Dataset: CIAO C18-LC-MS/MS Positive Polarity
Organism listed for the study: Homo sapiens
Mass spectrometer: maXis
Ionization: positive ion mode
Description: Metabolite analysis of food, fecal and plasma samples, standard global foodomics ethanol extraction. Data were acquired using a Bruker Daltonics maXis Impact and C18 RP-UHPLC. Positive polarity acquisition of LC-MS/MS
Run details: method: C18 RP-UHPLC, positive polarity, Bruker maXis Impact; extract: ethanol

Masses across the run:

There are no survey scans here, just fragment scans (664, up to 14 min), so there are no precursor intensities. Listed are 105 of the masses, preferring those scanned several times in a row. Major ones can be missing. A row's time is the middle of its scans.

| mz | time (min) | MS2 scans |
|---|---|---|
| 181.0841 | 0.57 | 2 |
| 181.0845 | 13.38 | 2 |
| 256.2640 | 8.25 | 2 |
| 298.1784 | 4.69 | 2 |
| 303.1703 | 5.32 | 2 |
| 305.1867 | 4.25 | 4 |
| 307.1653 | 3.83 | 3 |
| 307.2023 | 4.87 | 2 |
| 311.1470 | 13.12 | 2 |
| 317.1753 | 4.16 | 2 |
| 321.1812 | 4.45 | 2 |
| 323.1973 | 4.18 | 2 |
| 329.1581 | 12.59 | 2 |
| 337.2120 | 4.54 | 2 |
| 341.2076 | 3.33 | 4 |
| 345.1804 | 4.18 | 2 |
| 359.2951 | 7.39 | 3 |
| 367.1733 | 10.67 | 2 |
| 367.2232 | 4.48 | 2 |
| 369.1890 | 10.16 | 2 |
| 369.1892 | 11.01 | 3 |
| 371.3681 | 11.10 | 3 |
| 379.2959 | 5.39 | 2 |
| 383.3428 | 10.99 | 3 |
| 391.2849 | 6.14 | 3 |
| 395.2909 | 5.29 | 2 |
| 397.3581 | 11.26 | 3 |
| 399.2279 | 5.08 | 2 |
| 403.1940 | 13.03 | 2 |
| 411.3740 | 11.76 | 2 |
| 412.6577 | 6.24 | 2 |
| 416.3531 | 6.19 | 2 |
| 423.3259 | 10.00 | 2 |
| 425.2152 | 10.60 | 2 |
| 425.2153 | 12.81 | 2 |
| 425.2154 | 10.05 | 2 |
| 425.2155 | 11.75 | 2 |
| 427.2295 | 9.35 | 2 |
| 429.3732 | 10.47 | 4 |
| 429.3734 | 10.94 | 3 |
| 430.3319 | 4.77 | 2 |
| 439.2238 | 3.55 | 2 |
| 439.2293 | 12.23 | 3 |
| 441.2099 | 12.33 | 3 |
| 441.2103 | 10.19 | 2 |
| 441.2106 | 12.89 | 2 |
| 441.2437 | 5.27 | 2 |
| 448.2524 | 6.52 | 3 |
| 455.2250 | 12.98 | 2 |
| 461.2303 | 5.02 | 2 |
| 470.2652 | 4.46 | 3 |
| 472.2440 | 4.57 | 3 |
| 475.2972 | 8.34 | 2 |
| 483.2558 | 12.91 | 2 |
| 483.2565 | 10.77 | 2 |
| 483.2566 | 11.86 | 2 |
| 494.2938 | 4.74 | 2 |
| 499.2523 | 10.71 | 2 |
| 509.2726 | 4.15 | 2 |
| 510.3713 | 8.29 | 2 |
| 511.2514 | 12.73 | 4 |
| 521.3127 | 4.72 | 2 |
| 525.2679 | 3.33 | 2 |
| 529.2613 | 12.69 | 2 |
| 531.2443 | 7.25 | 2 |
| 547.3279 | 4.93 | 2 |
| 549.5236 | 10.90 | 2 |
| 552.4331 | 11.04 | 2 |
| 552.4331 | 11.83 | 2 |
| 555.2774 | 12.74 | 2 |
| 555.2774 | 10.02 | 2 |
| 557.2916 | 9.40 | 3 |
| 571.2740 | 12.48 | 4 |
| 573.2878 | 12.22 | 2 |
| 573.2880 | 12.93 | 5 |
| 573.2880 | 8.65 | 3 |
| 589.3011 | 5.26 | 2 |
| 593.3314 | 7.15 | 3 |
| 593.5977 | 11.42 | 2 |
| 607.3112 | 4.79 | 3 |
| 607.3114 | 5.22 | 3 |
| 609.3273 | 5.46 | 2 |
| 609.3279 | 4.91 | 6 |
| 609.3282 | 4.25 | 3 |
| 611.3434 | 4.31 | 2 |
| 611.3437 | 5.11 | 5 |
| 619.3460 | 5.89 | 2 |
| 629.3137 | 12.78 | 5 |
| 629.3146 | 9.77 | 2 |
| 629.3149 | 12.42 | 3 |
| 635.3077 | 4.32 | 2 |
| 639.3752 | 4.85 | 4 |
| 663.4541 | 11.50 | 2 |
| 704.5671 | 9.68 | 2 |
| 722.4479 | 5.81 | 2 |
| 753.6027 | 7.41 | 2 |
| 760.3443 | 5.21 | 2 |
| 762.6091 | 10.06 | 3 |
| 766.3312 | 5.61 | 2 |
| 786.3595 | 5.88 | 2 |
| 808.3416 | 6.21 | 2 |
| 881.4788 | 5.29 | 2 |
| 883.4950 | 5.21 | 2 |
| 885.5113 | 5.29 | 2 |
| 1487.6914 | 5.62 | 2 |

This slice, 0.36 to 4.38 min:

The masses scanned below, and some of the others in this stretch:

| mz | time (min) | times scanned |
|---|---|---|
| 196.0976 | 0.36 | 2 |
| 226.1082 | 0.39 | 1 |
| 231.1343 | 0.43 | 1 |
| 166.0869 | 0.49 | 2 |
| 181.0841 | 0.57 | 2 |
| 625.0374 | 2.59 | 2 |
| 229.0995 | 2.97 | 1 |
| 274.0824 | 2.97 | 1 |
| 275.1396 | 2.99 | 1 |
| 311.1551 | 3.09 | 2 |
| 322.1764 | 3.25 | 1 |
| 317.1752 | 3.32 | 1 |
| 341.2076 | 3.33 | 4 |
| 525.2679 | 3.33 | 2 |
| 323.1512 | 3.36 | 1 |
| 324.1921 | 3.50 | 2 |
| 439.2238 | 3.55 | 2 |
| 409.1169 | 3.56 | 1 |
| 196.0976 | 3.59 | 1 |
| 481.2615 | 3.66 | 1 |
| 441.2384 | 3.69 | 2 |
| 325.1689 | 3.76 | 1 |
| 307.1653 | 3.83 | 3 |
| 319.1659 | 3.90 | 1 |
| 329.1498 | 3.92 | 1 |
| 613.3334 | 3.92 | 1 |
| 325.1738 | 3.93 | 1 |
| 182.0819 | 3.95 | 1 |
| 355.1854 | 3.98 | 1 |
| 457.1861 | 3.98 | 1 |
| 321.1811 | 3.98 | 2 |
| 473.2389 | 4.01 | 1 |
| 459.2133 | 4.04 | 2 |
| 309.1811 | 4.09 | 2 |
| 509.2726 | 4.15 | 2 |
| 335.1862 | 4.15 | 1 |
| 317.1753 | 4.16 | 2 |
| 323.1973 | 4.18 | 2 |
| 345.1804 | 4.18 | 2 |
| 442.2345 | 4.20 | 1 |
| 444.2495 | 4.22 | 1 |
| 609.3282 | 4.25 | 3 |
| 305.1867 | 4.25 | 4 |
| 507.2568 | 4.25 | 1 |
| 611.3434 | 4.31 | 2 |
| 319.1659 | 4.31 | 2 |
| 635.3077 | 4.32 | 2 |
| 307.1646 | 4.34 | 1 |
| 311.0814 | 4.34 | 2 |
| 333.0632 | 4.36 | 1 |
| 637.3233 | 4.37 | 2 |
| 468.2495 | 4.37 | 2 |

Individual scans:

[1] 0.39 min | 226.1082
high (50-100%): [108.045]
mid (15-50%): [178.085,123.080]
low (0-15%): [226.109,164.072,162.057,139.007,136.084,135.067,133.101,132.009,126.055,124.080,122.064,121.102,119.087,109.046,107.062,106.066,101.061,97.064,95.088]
Likely formula C11H15NO4 ([M+H]+, ion C11H16NO4+). This scan alone may not settle the call. (p = 0.75).
Peak assignments:
- m/z 106.066 C7H8N+
- m/z 108.045 C6H6NO+
- m/z 126.055 C6H8NO2+
- m/z 133.101 C10H13+ (CH3NO4 lost)
- m/z 178.085 C10H12NO2+ (CH4O2 lost)
- m/z 226.109 precursor

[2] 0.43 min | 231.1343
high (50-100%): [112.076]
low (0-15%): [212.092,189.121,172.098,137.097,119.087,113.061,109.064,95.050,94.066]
Likely formula C10H18N2O4 ([M+H]+, ion C10H19N2O4+). (p = 0.86).
Chance of each structure for C10H18N2O4 [M+H]+:
- CC(=O)NC1CN2CCC(O)C2C(O)C1O 0.12
- other 0.88
Peak assignments:
- m/z 94.066 C6H8N+
- m/z 95.050 C6H7O+
- m/z 109.064 C7H9O+
- m/z 112.076 C6H10NO+
- m/z 119.087 C9H11+
- m/z 137.097 C9H13O+ (CH6N2O3 lost)

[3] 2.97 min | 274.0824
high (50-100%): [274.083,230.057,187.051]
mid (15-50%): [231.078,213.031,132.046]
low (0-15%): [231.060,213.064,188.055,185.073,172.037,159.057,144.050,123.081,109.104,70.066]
Likely formula C13H11N3O4 ([M+H]+, ion C13H12N3O4+).

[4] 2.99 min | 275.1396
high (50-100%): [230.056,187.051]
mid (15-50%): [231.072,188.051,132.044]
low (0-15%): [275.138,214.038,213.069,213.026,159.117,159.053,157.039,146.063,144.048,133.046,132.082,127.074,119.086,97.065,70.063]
Small ions: 159.117 C12H15+, 132.082 C9H10N+, 119.086 C9H11+. Formula: undetermined. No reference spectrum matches.

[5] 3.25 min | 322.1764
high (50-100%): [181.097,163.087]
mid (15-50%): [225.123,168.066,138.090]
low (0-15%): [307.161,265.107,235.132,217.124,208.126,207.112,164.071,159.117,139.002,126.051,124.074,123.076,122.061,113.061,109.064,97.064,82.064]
Best ion formula, uncertain: C16H24N3O4+. (p = 0.67).
Peak assignments:
- m/z 82.064 C5H8N+
- m/z 97.064 C6H9O+
- m/z 109.064 C7H9O+
- m/z 159.117 C12H15+
- m/z 163.087 C9H11N2O+
- m/z 164.071 C9H10NO2+
- m/z 168.066 C8H10NO3+
- m/z 181.097 C9H13N2O2+
- m/z 207.112 C11H15N2O2+
- m/z 217.124 C14H17O2+
- m/z 225.123 C11H17N2O3+ (C5H7NO lost)
- m/z 235.132 C14H19O3+ (C2H5N3O lost)

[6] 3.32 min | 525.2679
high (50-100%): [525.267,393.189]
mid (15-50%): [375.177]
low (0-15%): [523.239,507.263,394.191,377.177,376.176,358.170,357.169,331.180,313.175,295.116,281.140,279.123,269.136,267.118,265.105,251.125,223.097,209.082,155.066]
Best ion formula, uncertain: C25H42NaO10+. (p = 0.51).
Peak assignments:
- m/z 251.125 C12H20NaO4+
- m/z 279.123 C15H19O5+
- m/z 281.140 C15H21O5+
- m/z 375.177 C19H28NaO6+
- m/z 393.189 C19H30NaO7+
- m/z 525.267 precursor

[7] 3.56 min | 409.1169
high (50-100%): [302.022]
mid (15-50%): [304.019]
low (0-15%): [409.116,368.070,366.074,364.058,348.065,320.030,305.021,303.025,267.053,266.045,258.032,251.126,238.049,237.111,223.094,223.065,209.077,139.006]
Best ion formula, uncertain: C19H22ClN2O6+. Much of the strong signal is not assigned to this ion.

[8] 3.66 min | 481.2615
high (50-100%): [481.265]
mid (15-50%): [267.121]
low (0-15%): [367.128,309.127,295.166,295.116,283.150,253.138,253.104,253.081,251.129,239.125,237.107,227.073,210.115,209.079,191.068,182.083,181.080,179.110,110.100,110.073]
Best ion formula, uncertain: C20H42NaO11+. Another ion of the same compound would help confirm this.

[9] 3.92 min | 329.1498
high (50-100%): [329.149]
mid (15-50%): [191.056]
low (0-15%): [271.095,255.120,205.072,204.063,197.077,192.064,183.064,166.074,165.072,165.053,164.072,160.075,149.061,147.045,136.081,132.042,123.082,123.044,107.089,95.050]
Formula: undetermined. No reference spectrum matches.

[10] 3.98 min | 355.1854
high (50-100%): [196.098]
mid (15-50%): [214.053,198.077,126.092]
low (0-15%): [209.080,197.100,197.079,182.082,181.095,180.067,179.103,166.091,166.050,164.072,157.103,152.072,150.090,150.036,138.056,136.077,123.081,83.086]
Small ions: 136.077 C8H10NO+, 126.092 C7H12NO+, 83.086 C6H11+. Formula: undetermined. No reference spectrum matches.

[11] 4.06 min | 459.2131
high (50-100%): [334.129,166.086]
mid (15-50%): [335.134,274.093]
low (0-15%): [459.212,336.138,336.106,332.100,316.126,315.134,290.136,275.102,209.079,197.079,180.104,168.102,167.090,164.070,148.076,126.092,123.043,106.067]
Small ions: 126.092 C7H12NO+. Ranked ion formulas (unconfirmed): C24H31N2O7+ 0.23. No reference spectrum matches.

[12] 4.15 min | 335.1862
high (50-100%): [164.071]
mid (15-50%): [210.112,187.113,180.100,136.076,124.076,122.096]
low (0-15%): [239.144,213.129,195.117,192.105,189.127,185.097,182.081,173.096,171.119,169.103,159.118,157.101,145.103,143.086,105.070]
Best ion formula, uncertain: C19H27O5+. Another ion of the same compound would help confirm this. Much of the strong signal is not assigned to this ion.

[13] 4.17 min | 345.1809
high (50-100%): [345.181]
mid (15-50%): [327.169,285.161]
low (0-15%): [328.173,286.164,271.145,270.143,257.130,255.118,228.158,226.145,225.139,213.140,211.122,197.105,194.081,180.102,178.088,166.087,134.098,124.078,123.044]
Tentatively CC1=NC(=Cc2[nH]c(C)c(CCC(=O)O)c2C)C(C)=C1CCC(=O)O (C19H24N2O4, [M+H]+). (p = 0.53).
Chance of each structure for C19H24N2O4 [M+H]+:
- CC1=NC(=Cc2[nH]c(C)c(CCC(=O)O)c2C)C(C)=C1CCC(=O)O 0.53
- CC1=NC(=Cc2[nH]c(C)c(CCC(=O)O)c2C)C(CCC(=O)O)=C1C (in silico) 0.03
- other 0.44
Peak assignments:
- m/z 180.102 C10H14NO2+
- m/z 194.081 C10H12NO3+
- m/z 197.105 C10H15NO3+•
- m/z 211.122 C14H15N2+
- m/z 213.140 C14H17N2+
- m/z 225.139 C15H17N2+
- m/z 226.145 C12H20NO3+
- m/z 257.130 C15H17N2O2+ (C4H8O2 lost)
- m/z 271.145 C16H19N2O2+ (C3H6O2 lost)
- m/z 285.161 C17H21N2O2+ (C2H4O2 lost)
- m/z 327.169 C19H23N2O3+ (H2O lost)
- m/z 345.181 precursor

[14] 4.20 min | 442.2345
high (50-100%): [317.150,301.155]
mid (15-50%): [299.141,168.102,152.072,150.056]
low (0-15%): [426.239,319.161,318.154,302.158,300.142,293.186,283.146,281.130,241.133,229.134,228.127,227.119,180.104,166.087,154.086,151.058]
Best ion formula, uncertain: C24H32N3O5+. This scan alone may not settle the call. (p = 0.88).
Peak assignments:
- m/z 150.056 C8H8NO2+
- m/z 154.086 C8H12NO2+
- m/z 166.087 C9H12NO2+
- m/z 168.102 C9H14NO2+
- m/z 227.119 C14H15N2O+
- m/z 229.134 C14H17N2O+
- m/z 241.133 C15H17N2O+
- m/z 281.130 C17H17N2O2+
- m/z 283.146 C22H19+
- m/z 293.186 C16H25N2O3+
- m/z 299.141 C22H19O+
- m/z 301.155 C17H21N2O3+
- m/z 317.150 C17H21N2O4+

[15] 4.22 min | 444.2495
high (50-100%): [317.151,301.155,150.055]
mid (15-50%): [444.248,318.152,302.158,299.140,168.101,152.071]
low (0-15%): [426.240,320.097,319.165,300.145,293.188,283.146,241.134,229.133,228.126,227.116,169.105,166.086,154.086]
Best ion formula, uncertain: C24H34N3O5+. (p = 0.76).
Peak assignments:
- m/z 150.055 C8H8NO2+
- m/z 152.071 C8H10NO2+
- m/z 154.086 C8H12NO2+
- m/z 166.086 C9H12NO2+
- m/z 168.101 C9H14NO2+
- m/z 227.116 C14H15N2O+
- m/z 229.133 C14H17N2O+
- m/z 241.134 C15H17N2O+
- m/z 283.146 C22H19+
- m/z 299.140 C17H19N2O3+
- m/z 301.155 C17H21N2O3+
- m/z 317.151 C17H21N2O4+
- m/z 319.165 C17H23N2O4+
- m/z 426.240 C24H32N3O4+ (H2O lost)
- m/z 444.248 precursor

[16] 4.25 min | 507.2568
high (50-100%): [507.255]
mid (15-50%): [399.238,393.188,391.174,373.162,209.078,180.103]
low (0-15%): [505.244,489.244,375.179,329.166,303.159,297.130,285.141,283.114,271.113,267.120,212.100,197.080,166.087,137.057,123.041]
Losses from the precursor: H2O to 489.244. Small ions: 166.087 C9H12NO2+. Formula: undetermined. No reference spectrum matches.

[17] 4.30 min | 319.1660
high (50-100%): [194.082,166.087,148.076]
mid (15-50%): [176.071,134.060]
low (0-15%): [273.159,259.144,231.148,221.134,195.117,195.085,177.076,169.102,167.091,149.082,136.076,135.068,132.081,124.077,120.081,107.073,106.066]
Likely formula C17H22N2O4 ([M+H]+, ion C17H23N2O4+). (p = 0.87).
Peak assignments:
- m/z 106.066 C7H8N+
- m/z 124.077 C7H10NO+
- m/z 132.081 C9H10N+
- m/z 134.060 C8H8NO+
- m/z 148.076 C9H10NO+
- m/z 166.087 C9H12NO2+
- m/z 169.102 C13H13+
- m/z 176.071 C10H10NO2+
- m/z 194.082 C10H12NO3+
- m/z 195.117 C15H15+
- m/z 259.144 C15H19N2O2+ (C2H4O2 lost)
- m/z 273.159 C16H21N2O2+ (CH2O2 lost)

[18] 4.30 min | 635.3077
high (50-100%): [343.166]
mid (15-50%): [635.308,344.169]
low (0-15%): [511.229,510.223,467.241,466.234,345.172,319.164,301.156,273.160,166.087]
Best ion formula, uncertain: C34H43N4O8+. This scan alone may not settle the call. (p = 0.69).
Peak assignments:
- m/z 343.166 C19H23N2O4+
- m/z 510.223 C27H32N3O7+
- m/z 511.229 C29H35O8+
- m/z 635.308 precursor

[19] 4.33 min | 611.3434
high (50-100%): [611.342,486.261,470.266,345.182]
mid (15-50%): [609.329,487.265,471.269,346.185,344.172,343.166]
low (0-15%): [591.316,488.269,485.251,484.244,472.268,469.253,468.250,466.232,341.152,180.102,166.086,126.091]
Likely formula C33H46N4O7 ([M+H]+, ion C33H47N4O7+). This scan alone may not settle the call. (p = 0.81).
Chance of each structure for C33H46N4O7 [M+H]+:
- CCC1C(C=C2NC(Cc3[nH]c(CC4NC(=O)C(C(C)O)=C4C)c(C)c3CCC(=O)O)=C(CCC(=O)O)C2C)NC(=O)C1C 0.05
- CC=C1C(O)NC(Cc2[nH]c(C=c3[nH]c(=C(O)C4NC(=O)C(C)C4CC)c(C)c3CCC(=O)O)c(CCC(=O)O)c2C)C1C 0.05
- other 0.90
Peak assignments:
- m/z 166.086 C9H12NO2+
- m/z 180.102 C10H14NO2+
- m/z 343.166 C19H23N2O4+
- m/z 344.172 C16H26NO7+
- m/z 345.182 C19H25N2O4+
- m/z 466.232 C26H32N3O5+
- m/z 484.244 C26H34N3O6+
- m/z 485.251 C28H37O7+
- m/z 611.342 precursor

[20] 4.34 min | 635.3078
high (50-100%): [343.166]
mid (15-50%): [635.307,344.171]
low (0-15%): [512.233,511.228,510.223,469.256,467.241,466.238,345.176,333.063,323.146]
Best ion formula, uncertain: C34H43N4O8+. This scan alone may not settle the call. (p = 0.69).
Peak assignments:
- m/z 343.166 C19H23N2O4+
- m/z 510.223 C27H32N3O7+
- m/z 635.307 precursor

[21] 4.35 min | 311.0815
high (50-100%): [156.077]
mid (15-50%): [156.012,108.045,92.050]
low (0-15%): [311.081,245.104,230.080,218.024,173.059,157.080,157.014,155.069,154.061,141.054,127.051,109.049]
Likely Sulfadimethoxine, COc1cc(NS(=O)(=O)c2ccc(N)cc2)nc(OC)n1 (C12H14N4O4S, [M+H]+). (p = 0.79).
Chance of each structure for C12H14N4O4S [M+H]+:
- Sulfadimethoxine, COc1cc(NS(=O)(=O)c2ccc(N)cc2)nc(OC)n1 0.79
- sulphamoprine, COc1cc(OC)nc(NS(=O)(=O)c2ccc(N)cc2)n1 0.09
- Sulfadoxine, COc1ncnc(NS(=O)(=O)c2ccc(N)cc2)c1OC 0.05
- other 0.07
Peak assignments:
- m/z 92.050 C6H6N+ from *c1ccc(N)cc1
- m/z 108.045 C6H6NO+
- m/z 127.051 C5H7N2O2+
- m/z 141.054 C7H9O3+
- m/z 154.061 C6H8N3O2+ from *Nc1cc(OC)nc(OC)n1
- m/z 156.012 C6H6NO2S+ from *S(=O)(=O)c1ccc(N)cc1
- m/z 156.077 C6H10N3O2+ from *Nc1cc(OC)nc(OC)n1
- m/z 218.024 C6H8N3O4S+ from *S(=O)(=O)Nc1cc(OC)nc(OC)n1
- m/z 245.104 C12H13N4O2+ (H2O2S lost)
- m/z 311.081 precursor

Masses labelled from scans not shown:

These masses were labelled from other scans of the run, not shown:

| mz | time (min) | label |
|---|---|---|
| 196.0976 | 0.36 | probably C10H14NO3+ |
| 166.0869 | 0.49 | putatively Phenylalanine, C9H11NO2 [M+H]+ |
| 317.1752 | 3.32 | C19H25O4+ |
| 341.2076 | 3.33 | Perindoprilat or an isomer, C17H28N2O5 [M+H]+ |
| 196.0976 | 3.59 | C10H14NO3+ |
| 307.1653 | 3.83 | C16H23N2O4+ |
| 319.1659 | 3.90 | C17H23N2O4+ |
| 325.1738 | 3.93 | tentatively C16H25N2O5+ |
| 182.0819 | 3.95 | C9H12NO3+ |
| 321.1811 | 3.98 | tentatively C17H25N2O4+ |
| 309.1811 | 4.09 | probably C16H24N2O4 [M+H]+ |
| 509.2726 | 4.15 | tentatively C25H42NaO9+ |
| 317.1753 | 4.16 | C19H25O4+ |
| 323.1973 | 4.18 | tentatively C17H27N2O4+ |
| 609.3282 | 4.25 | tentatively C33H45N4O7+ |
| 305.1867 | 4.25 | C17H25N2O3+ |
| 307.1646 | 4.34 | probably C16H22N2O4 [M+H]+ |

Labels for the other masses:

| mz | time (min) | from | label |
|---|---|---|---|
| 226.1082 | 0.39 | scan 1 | probably C11H15NO4 [M+H]+ |
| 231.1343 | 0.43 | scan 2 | probably C10H18N2O4 [M+H]+ |
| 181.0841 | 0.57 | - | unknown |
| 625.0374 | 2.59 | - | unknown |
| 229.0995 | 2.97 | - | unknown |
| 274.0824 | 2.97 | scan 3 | probably C13H11N3O4 [M+H]+ |
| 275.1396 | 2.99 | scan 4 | unknown |
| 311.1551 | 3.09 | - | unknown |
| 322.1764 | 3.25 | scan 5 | tentatively C16H24N3O4+ |
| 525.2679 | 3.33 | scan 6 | tentatively C25H42NaO10+ |
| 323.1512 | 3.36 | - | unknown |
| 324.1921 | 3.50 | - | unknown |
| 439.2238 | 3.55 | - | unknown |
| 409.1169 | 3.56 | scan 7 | tentatively C19H22ClN2O6+ (the spectrum may be mixed) |
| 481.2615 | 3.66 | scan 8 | tentatively C20H42NaO11+ |
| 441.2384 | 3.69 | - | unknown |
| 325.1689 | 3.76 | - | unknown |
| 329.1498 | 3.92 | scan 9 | unknown |
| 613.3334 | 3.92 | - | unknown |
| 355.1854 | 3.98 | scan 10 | unknown |
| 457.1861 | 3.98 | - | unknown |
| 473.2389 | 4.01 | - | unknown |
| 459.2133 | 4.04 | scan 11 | unknown |
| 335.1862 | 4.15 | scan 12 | tentatively C19H27O5+ (the spectrum may be mixed) |
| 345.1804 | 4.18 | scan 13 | tentatively CC1=NC(=Cc2[nH]c(C)c(CCC(=O)O)c2C)C(C)=C1CCC(=O)O, C19H24N2O4 [M+H]+ |
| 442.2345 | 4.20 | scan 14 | tentatively C24H32N3O5+ |
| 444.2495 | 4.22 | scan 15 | tentatively C24H34N3O5+ |
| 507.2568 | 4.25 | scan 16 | unknown |
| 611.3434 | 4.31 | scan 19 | probably C33H46N4O7 [M+H]+ |
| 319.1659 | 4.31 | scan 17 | probably C17H22N2O4 [M+H]+ |
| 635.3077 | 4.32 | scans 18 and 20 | tentatively C34H43N4O8+ |
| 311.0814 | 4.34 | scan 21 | likely Sulfadimethoxine, C12H14N4O4S [M+H]+, often an added standard |
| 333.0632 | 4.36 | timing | probably [M+Na]+ of the molecule that gives 311.0814 (likely Sulfadimethoxine), often an added standard |
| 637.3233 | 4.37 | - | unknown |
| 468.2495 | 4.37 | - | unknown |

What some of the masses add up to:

- At 4.34 min, 2 masses probably come from one molecule, likely Sulfadimethoxine (C12H14N4O4S), often an added standard: 311.0814 [M+H]+ and 333.0632 [M+Na]+.